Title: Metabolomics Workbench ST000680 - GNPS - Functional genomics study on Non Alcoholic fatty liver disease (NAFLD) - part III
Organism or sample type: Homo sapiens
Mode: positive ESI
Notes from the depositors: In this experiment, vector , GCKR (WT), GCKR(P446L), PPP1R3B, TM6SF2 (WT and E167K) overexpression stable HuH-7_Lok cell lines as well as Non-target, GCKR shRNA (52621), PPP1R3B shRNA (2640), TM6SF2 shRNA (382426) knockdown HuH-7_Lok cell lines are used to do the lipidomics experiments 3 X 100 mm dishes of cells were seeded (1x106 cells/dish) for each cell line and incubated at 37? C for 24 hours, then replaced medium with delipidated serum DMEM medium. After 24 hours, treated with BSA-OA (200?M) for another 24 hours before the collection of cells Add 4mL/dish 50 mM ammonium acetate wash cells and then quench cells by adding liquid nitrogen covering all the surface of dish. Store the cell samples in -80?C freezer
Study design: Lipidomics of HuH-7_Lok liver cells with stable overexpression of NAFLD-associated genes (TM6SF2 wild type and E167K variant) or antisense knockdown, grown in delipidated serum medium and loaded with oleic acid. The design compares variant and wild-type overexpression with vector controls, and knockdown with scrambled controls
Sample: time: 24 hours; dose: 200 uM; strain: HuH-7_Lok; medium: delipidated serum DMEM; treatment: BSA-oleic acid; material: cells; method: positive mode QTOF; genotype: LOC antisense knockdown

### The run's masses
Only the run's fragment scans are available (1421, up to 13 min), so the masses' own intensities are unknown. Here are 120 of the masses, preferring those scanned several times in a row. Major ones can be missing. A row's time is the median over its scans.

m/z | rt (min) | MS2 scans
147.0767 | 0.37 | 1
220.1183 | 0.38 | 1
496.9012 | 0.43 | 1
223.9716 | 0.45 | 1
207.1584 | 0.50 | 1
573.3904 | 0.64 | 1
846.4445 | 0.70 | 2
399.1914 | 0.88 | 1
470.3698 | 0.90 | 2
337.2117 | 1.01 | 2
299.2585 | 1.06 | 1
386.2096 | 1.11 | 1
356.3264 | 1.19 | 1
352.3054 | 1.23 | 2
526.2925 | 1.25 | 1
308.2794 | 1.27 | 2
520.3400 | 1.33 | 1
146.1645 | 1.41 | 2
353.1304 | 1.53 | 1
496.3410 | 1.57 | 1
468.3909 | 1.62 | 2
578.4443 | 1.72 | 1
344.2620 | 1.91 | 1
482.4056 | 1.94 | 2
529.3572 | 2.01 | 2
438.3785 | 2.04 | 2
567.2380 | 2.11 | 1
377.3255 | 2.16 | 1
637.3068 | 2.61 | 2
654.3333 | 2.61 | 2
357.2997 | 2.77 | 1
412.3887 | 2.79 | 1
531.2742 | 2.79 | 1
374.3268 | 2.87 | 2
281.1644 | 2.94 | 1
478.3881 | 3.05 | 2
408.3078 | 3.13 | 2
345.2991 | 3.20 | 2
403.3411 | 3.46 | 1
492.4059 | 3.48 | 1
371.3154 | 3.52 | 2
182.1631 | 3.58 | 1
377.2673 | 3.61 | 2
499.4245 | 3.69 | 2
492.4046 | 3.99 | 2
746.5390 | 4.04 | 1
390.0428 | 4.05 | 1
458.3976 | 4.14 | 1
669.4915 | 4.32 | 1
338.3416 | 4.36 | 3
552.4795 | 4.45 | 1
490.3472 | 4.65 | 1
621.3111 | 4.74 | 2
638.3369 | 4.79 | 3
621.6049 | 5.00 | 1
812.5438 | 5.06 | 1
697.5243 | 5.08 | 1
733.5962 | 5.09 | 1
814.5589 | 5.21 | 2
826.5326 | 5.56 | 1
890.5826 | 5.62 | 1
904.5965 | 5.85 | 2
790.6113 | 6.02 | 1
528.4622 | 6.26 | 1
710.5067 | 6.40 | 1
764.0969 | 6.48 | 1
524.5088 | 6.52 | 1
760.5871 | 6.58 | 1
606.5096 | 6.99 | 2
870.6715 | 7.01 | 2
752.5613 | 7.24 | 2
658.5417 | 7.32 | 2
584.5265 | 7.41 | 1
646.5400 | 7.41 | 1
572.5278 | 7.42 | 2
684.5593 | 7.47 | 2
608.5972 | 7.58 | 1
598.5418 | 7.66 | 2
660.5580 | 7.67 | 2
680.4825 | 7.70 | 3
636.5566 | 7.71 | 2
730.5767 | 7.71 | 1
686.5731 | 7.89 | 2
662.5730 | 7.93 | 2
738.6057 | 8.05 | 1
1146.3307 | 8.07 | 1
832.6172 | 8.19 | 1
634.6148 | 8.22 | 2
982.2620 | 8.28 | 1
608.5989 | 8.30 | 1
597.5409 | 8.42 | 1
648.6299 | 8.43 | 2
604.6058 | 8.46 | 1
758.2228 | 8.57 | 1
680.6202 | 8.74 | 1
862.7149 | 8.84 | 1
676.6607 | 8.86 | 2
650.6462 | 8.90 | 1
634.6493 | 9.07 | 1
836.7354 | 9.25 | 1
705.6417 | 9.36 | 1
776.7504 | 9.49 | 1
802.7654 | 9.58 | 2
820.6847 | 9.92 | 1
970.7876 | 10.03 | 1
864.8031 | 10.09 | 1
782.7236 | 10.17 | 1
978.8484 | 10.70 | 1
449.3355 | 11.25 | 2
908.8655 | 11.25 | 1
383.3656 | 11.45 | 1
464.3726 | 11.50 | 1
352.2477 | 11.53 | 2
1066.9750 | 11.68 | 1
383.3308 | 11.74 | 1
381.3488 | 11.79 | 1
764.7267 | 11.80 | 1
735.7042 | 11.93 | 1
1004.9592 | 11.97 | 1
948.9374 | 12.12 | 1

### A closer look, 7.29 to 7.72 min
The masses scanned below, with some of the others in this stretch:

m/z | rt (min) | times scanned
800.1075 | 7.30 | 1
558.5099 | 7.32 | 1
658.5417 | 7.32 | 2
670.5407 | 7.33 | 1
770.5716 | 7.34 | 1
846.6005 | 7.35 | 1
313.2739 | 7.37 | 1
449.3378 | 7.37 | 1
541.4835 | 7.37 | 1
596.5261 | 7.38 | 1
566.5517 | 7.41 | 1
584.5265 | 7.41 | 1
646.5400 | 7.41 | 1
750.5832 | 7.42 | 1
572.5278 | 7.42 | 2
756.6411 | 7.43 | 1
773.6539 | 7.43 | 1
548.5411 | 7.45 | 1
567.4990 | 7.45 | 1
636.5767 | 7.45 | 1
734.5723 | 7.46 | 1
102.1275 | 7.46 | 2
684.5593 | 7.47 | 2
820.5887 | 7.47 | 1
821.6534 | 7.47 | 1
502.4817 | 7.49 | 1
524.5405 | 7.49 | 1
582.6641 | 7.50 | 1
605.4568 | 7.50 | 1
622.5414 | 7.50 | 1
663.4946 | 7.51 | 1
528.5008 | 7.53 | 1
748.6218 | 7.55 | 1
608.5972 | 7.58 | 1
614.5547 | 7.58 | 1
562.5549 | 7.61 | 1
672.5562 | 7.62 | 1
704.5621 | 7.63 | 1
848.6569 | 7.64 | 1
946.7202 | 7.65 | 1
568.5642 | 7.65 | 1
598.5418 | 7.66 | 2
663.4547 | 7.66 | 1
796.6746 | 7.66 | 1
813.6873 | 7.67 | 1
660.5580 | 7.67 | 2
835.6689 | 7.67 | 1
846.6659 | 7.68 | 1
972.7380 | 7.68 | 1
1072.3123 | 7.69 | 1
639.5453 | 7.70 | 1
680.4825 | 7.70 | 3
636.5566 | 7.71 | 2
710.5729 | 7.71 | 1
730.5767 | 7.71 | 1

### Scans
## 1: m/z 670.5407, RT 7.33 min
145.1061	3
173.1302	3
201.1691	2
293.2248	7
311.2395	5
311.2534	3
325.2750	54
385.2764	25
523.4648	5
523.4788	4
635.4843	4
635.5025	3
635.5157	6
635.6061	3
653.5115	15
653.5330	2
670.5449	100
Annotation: Lipid: DG 17:1_22:6 (C42H68O5, [M+NH4]+).
Peak formulas, by exact mass:
  293.2248 C22H29+
  325.2750 C20H37O3+
  635.5025 C42H67O4+ (H2O + NH3 lost)
  653.5115 C42H69O5+ (NH3 lost)
  670.5449 C42H72NO5+ precursor

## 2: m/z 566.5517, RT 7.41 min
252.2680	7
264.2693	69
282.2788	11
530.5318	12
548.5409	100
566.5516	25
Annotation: Fragments are those of a ceramide. Mass fits Cer 18:1;O2/18:0, C36H71NO3, as [M+H]+. Double-bond positions are not determined.
Peak formulas, by exact mass:
  252.2680 C17H34N+
  264.2693 C18H34N+
  282.2788 C18H36NO+
  530.5318 C36H68NO+ (2 H2O lost)
  548.5409 C36H70NO2+ (H2O lost)
  566.5516 C36H72NO3+ precursor

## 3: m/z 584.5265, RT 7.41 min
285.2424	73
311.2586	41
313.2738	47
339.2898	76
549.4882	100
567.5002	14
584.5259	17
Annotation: Lipid: DG 32:1 (C35H66O5, [M+NH4]+).
Peak formulas, by exact mass:
  285.2424 C17H33O3+
  311.2586 C19H35O3+
  313.2738 C19H37O3+
  339.2898 C21H39O3+
  549.4882 C35H65O4+ (H2O + NH3 lost)
  567.5002 C35H67O5+ (NH3 lost)
  584.5259 C35H70NO5+ precursor

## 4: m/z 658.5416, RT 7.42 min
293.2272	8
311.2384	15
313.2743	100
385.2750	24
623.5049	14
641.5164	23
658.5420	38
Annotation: Level 3: DG 16:0_22:6 | C41H68O5 | [M+NH4]+.
Peak formulas, by exact mass:
  293.2272 C22H29+
  311.2384 C22H31O+
  313.2743 C19H37O3+
  385.2750 C25H37O3+
  623.5049 C41H67O4+ (H2O + NH3 lost)
  641.5164 C41H69O5+ (NH3 lost)
  658.5420 C41H72NO5+ precursor

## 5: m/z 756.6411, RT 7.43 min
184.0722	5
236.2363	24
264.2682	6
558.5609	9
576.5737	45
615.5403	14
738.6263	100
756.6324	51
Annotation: C44H86NO8+; most likely C44H85NO8 as [M+H]+. No structure assigned. Confidence 0.97. Class: Sphingolipids.
Peak formulas, by exact mass:
  236.2363 C16H30N+
  264.2682 C18H34N+
  558.5609 C38H72NO+ (C6H14O7 lost)
  576.5737 C38H74NO2+ (C6H12O6 lost)
  738.6263 C44H84NO7+ (H2O lost)
  756.6324 C44H86NO8+ precursor

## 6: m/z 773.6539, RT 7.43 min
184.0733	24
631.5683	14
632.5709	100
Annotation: Lipid SM 39:1;O2 (C44H89N2O6P, [M+H]+); chains and positions are not fixed. Confidence 0.96.
Peak formulas, by exact mass:
  184.0733 C5H15NO4P+
  632.5709 C37H79NO4P+ (C7H11NO2 lost)

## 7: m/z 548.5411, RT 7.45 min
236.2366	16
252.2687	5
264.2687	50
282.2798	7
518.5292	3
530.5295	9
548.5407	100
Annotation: Comes out with scan 2, and together they fit one molecule, C36H71NO3, as [M+H]+ there and [M+H-H2O]+ here. The ion is then C36H70NO2+.
Peak formulas, by exact mass:
  236.2366 C16H30N+
  252.2687 C17H34N+
  264.2687 C18H34N+
  282.2798 C18H36NO+
  518.5292 C35H68NO+ (CH2O lost)
  530.5295 C36H68NO+ (H2O lost)
  548.5407 C36H70NO2+ precursor

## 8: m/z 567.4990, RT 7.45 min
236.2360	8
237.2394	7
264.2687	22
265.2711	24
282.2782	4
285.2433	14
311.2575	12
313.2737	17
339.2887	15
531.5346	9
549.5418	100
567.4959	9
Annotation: Comes out with scan 3, and the two masses fit one molecule, C35H66O5, as [M+NH4]+ there and [M+H]+ here. So this ion is probably C35H67O5+.

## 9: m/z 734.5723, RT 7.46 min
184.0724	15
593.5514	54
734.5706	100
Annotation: Composition C40H81NO8P+; not identified further. Confidence 0.99.
Peak formulas, by exact mass:
  184.0724 C5H15NO4P+
  593.5514 C38H73O4+ (C2H8NO4P lost)
  734.5706 C40H81NO8P+ precursor

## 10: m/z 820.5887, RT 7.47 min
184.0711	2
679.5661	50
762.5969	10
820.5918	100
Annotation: Lipid: PE 42:6 (C47H82NO8P, [M+H]+).
Peak formulas, by exact mass:
  679.5661 C45H75O4+ (C2H8NO4P lost)
  820.5918 C47H83NO8P+ precursor

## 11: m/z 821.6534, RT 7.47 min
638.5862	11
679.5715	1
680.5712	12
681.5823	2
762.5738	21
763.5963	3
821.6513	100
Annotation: C46H91N2NaO6P+; most likely C46H91N2O6P as [M+Na]+. No structure assigned. Confidence 0.97. Class: Sphingolipids.
Peak formulas, by exact mass:
  762.5738 C43H82NNaO6P+ (C3H9N lost)
  763.5963 C44H85NaO6P+ (C2H6N2 lost)
  821.6513 C46H91N2NaO6P+ precursor

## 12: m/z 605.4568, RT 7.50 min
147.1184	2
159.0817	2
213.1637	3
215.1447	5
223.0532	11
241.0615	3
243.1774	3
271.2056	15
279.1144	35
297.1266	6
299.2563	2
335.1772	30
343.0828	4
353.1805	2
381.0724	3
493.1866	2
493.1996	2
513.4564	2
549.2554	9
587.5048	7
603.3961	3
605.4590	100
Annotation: Best ion formula, uncertain: C35H66KO5+. Another ion of the same compound would help confirm this.

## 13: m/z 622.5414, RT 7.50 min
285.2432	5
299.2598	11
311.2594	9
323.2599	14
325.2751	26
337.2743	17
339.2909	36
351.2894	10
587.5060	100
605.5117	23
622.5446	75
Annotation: Level 3: DG 35:3 | C38H68O5 | [M+NH4]+.
Peak formulas, by exact mass:
  285.2432 C17H33O3+
  311.2594 C19H35O3+
  325.2751 C20H37O3+
  337.2743 C21H37O3+
  339.2909 C21H39O3+
  351.2894 C22H39O3+
  587.5060 C38H67O4+ (H2O + NH3 lost)
  605.5117 C38H69O5+ (NH3 lost)
  622.5446 C38H72NO5+ precursor

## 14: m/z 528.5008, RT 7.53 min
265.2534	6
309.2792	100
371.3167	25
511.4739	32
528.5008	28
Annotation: C32H66NO4+; most likely C32H62O4 as [M+NH4]+. No structure assigned. Much of the strong signal is not assigned to this ion.

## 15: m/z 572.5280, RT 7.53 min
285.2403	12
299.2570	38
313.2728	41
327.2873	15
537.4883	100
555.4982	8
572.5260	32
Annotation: [M+NH4]+ of DG 31:0, C34H66O5 (rule-based lipid annotation).
Peak formulas, by exact mass:
  285.2403 C17H33O3+
  299.2570 C18H35O3+
  313.2728 C19H37O3+
  327.2873 C20H39O3+
  537.4883 C34H65O4+ (H2O + NH3 lost)
  555.4982 C34H67O5+ (NH3 lost)
  572.5260 C34H70NO5+ precursor

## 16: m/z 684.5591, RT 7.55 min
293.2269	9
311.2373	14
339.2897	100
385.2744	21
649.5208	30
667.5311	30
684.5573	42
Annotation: [M+NH4]+ of DG 18:1_22:6, C43H70O5 (rule-based lipid annotation). Double-bond positions are not determined.
Peak formulas, by exact mass:
  293.2269 C22H29+
  311.2373 C22H31O+
  339.2897 C21H39O3+
  385.2744 C25H37O3+
  649.5208 C43H69O4+ (H2O + NH3 lost)
  667.5311 C43H71O5+ (NH3 lost)
  684.5573 C43H74NO5+ precursor

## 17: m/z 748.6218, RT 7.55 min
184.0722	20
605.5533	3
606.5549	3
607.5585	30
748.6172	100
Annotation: Lipid: PC O-34:0 (C42H86NO7P, [M+H]+).
Peak formulas, by exact mass:
  184.0722 C5H15NO4P+
  605.5533 C39H73O4+
  606.5549 C35H77NO4P+ (C7H10O3 lost)
  748.6172 C42H87NO7P+ precursor

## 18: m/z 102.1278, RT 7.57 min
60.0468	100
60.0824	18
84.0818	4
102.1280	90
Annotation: Best ion formula, uncertain: C6H16N+.

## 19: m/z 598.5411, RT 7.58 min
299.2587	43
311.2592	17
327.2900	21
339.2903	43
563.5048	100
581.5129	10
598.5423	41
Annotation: [M+NH4]+ of DG 33:1, C36H68O5 (rule-based lipid annotation).
Peak formulas, by exact mass:
  299.2587 C18H35O3+
  311.2592 C19H35O3+
  327.2900 C20H39O3+
  339.2903 C21H39O3+
  563.5048 C36H67O4+ (H2O + NH3 lost)
  581.5129 C36H69O5+ (NH3 lost)
  598.5423 C36H72NO5+ precursor

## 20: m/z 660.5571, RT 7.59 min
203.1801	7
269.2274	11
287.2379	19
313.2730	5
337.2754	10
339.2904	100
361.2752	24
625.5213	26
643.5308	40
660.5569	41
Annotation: Lipid: DG 18:1_20:4 (C41H70O5, [M+NH4]+). Double-bond positions are not determined.
Peak formulas, by exact mass:
  203.1801 C15H23+
  269.2274 C20H29+
  287.2379 C20H31O+
  313.2730 C19H37O3+
  339.2904 C21H39O3+
  361.2752 C23H37O3+
  625.5213 C41H69O4+ (H2O + NH3 lost)
  643.5308 C41H71O5+ (NH3 lost)
  660.5569 C41H74NO5+ precursor

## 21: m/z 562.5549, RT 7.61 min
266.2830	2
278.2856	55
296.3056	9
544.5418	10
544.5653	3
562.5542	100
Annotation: Composition C37H72NO2+; not identified further. Confidence 0.91. Class: Sphingolipids.
Peak formulas, by exact mass:
  266.2830 C18H36N+
  278.2856 C19H36N+
  544.5418 C37H70NO+ (H2O lost)
  562.5542 C37H72NO2+ precursor

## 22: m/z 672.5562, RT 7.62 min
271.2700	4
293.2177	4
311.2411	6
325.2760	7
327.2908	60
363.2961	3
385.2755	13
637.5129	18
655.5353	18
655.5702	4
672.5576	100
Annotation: DG 17:0_22:6, C42H70O5, [M+NH4]+; diacylglycerol by its class-specific fragments.
Peak formulas, by exact mass:
  325.2760 C23H35N+•
  327.2908 C20H39O3+
  385.2755 C25H37O3+
  672.5576 C42H74NO5+ precursor

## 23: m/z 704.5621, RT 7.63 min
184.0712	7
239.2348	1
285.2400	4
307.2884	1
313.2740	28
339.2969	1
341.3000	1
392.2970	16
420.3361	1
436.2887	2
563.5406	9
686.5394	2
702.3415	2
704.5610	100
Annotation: Composition C39H79NO7P+; not identified further. Confidence 0.97. Class: Glycerophospholipids. This scan alone may not settle the call.
Peak formulas, by exact mass:
  313.2740 C19H37O3+
  563.5406 C37H71O3+ (C2H8NO4P lost)
  704.5610 C39H79NO7P+ precursor

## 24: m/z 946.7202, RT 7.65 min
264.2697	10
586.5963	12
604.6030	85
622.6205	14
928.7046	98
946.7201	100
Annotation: C52H100NO13+; most likely C52H99NO13 as [M+H]+. No structure assigned. Confidence 1.00. Class: Sphingolipids.
Peak formulas, by exact mass:
  264.2697 C18H34N+
  604.6030 C40H78NO2+
  928.7046 C52H98NO12+ (H2O lost)
  946.7201 C52H100NO13+ precursor

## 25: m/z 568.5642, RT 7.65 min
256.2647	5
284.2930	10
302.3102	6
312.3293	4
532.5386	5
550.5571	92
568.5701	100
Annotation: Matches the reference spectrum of Cer 36:0;O2: C36H73NO3, ion [M+H]+.
Peak formulas, by exact mass:
  256.2647 C16H34NO+
  284.2930 C18H38NO+
  550.5571 C36H72NO2+ (H2O lost)
  568.5701 C36H74NO3+ precursor

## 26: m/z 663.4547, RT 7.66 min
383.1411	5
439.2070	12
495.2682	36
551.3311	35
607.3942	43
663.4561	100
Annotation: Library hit: Tris(2,4-di-tert-butylphenyl)phosphate; C42H63O4P; [M+H]+; CC(C)(C)c1ccc(OP(=O)(Oc2ccc(C(C)(C)C)cc2C(C)(C)C)Oc2ccc(C(C)(C)C)cc2C(C)(C)C)c(C(C)(C)C)c1. Class: Organic acids and derivatives > Organic phosphoric acids and derivatives.
Peak formulas, by exact mass:
  383.1411 C22H24O4P+
  495.2682 C30H40O4P+ (C12H24 lost)
  551.3311 C34H48O4P+ (C8H16 lost)
  607.3942 C38H56O4P+ (C4H8 lost)
  663.4561 C42H64O4P+ precursor

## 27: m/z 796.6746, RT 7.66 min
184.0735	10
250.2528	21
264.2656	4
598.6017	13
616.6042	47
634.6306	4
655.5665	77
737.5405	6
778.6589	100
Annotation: C47H90NO8+; most likely C47H89NO8 as [M+H]+. No structure assigned. Confidence 0.95.
Peak formulas, by exact mass:
  250.2528 C17H32N+
  598.6017 C42H78O+•
  616.6042 C41H78NO2+ (C6H12O6 lost)
  634.6306 C45H80N+
  778.6589 C47H88NO7+ (H2O lost)

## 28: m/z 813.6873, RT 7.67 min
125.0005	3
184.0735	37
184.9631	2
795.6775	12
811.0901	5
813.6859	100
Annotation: SM 42:2;O2, C47H93N2O6P, [M+H]+; sphingomyelin by its class-specific fragments. Sum composition; the individual chains are not resolved.
Peak formulas, by exact mass:
  125.0005 C2H6O4P+
  184.0735 C5H15NO4P+
  795.6775 C47H92N2O5P+ (H2O lost)
  813.6859 C47H94N2O6P+ precursor

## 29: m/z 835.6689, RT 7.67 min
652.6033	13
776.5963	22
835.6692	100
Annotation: Elutes with scan 28, and together they fit one molecule, C47H93N2O6P, as [M+H]+ there and [M+Na]+ here. Probably SM 42:2;O2, C47H93N2O6P, as [M+Na]+. Confidence 0.81.
Peak formulas, by exact mass:
  776.5963 C44H84NNaO6P+ (C3H9N lost)
  835.6692 C47H93N2NaO6P+ precursor

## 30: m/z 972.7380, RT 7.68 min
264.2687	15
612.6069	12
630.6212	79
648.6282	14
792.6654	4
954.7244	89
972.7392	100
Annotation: A weak lead: Hex2Cer 42:2;O2, C54H101NO13, [M+H]+. Confidence 0.58.
Peak formulas, by exact mass:
  264.2687 C18H34N+
  612.6069 C42H78NO+
  630.6212 C42H80NO2+
  648.6282 C42H82NO3+
  792.6654 C48H90NO7+ (C6H12O6 lost)
  954.7244 C54H100NO12+ (H2O lost)
  972.7392 C54H102NO13+ precursor

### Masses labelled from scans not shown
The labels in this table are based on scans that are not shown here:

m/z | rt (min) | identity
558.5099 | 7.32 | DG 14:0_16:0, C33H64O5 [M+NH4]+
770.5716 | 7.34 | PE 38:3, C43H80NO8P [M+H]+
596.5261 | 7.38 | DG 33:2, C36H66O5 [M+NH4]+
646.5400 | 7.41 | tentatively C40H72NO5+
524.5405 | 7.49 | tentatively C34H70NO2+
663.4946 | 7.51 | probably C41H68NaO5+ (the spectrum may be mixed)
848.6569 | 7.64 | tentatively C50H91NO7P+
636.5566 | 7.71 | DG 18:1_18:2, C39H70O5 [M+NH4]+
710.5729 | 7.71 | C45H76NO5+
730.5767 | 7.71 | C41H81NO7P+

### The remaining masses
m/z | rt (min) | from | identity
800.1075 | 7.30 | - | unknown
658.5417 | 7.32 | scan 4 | DG 16:0_22:6, C41H68O5 [M+NH4]+
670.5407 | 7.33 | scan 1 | DG 17:1_22:6, C42H68O5 [M+NH4]+
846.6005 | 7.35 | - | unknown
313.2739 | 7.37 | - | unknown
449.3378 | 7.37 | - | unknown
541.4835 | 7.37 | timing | probably [M+H]+ of the molecule that gives 558.5099 (DG 14:0_16:0)
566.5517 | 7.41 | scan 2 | Cer 18:1;O2/18:0, C36H71NO3 [M+H]+
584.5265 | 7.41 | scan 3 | DG 32:1, C35H66O5 [M+NH4]+
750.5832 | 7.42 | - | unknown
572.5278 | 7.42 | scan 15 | DG 31:0, C34H66O5 [M+NH4]+
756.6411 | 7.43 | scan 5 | probably C44H85NO8 [M+H]+
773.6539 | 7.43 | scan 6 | SM 39:1;O2, C44H89N2O6P [M+H]+
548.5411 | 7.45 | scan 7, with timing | probably [M+H-H2O]+ of the molecule that gives 566.5517 (Cer 18:1;O2/18:0)
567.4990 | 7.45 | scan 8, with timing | probably [M+H]+ of the molecule that gives 584.5265 (DG 32:1)
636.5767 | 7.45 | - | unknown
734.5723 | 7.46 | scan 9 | C40H81NO8P+
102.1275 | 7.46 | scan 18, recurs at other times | tentatively C6H16N+ (perhaps background, or a peak's tail)
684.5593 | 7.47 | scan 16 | DG 18:1_22:6, C43H70O5 [M+NH4]+
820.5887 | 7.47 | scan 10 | PE 42:6, C47H82NO8P [M+H]+
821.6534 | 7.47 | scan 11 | probably C46H91N2O6P [M+Na]+
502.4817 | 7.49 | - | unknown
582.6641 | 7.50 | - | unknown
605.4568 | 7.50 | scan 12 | tentatively C35H66KO5+
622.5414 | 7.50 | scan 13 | DG 35:3, C38H68O5 [M+NH4]+
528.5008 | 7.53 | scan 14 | probably C32H62O4 [M+NH4]+ (the spectrum may be mixed)
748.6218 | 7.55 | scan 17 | PC O-34:0, C42H86NO7P [M+H]+
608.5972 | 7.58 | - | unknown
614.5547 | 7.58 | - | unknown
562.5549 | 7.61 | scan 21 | C37H72NO2+
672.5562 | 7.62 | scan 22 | DG 17:0_22:6, C42H70O5 [M+NH4]+
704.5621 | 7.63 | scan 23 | probably C39H79NO7P+
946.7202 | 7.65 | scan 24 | probably C52H99NO13 [M+H]+
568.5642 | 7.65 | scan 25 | putatively Cer 36:0;O2, C36H73NO3 [M+H]+
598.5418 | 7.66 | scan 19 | DG 33:1, C36H68O5 [M+NH4]+
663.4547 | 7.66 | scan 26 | putatively Tris(2,4-di-tert-butylphenyl)phosphate, C42H63O4P [M+H]+, usually a lab contaminant
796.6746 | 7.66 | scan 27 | probably C47H89NO8 [M+H]+
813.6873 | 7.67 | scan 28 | SM 42:2;O2, C47H93N2O6P [M+H]+
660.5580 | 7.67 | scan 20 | DG 18:1_20:4, C41H70O5 [M+NH4]+
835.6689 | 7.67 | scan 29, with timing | probably [M+Na]+ of the molecule that gives 813.6873 (SM 42:2;O2)
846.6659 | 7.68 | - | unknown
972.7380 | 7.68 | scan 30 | tentatively Hex2Cer 42:2;O2, C54H101NO13 [M+H]+
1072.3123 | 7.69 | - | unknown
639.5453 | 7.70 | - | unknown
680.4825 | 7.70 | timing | probably [M+NH4]+ of the molecule that gives 663.4547 (putatively Tris(2,4-di-tert-butylphenyl)phosphate), usually a lab contaminant

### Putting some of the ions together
- At 7.32 min, 2 masses probably come from one molecule, DG 14:0_16:0 (C33H64O5): 558.5099 [M+NH4]+ and 541.4835 [M+H]+.
- At 7.41 min, 2 masses probably come from one molecule, Cer 18:1;O2/18:0 (C36H71NO3): 566.5517 [M+H]+ and 548.5411 [M+H-H2O]+.
- At 7.41 min, 2 masses probably come from one molecule, DG 32:1 (C35H66O5): 584.5265 [M+NH4]+ and 567.4990 [M+H]+.
- At 7.66 min, 2 masses probably come from one molecule, putatively Tris(2,4-di-tert-butylphenyl)phosphate (C42H63O4P), usually a lab contaminant: 663.4547 [M+H]+ and 680.4825 [M+NH4]+.
- At 7.67 min, 2 masses probably come from one molecule, SM 42:2;O2 (C47H93N2O6P): 813.6873 [M+H]+ and 835.6689 [M+Na]+.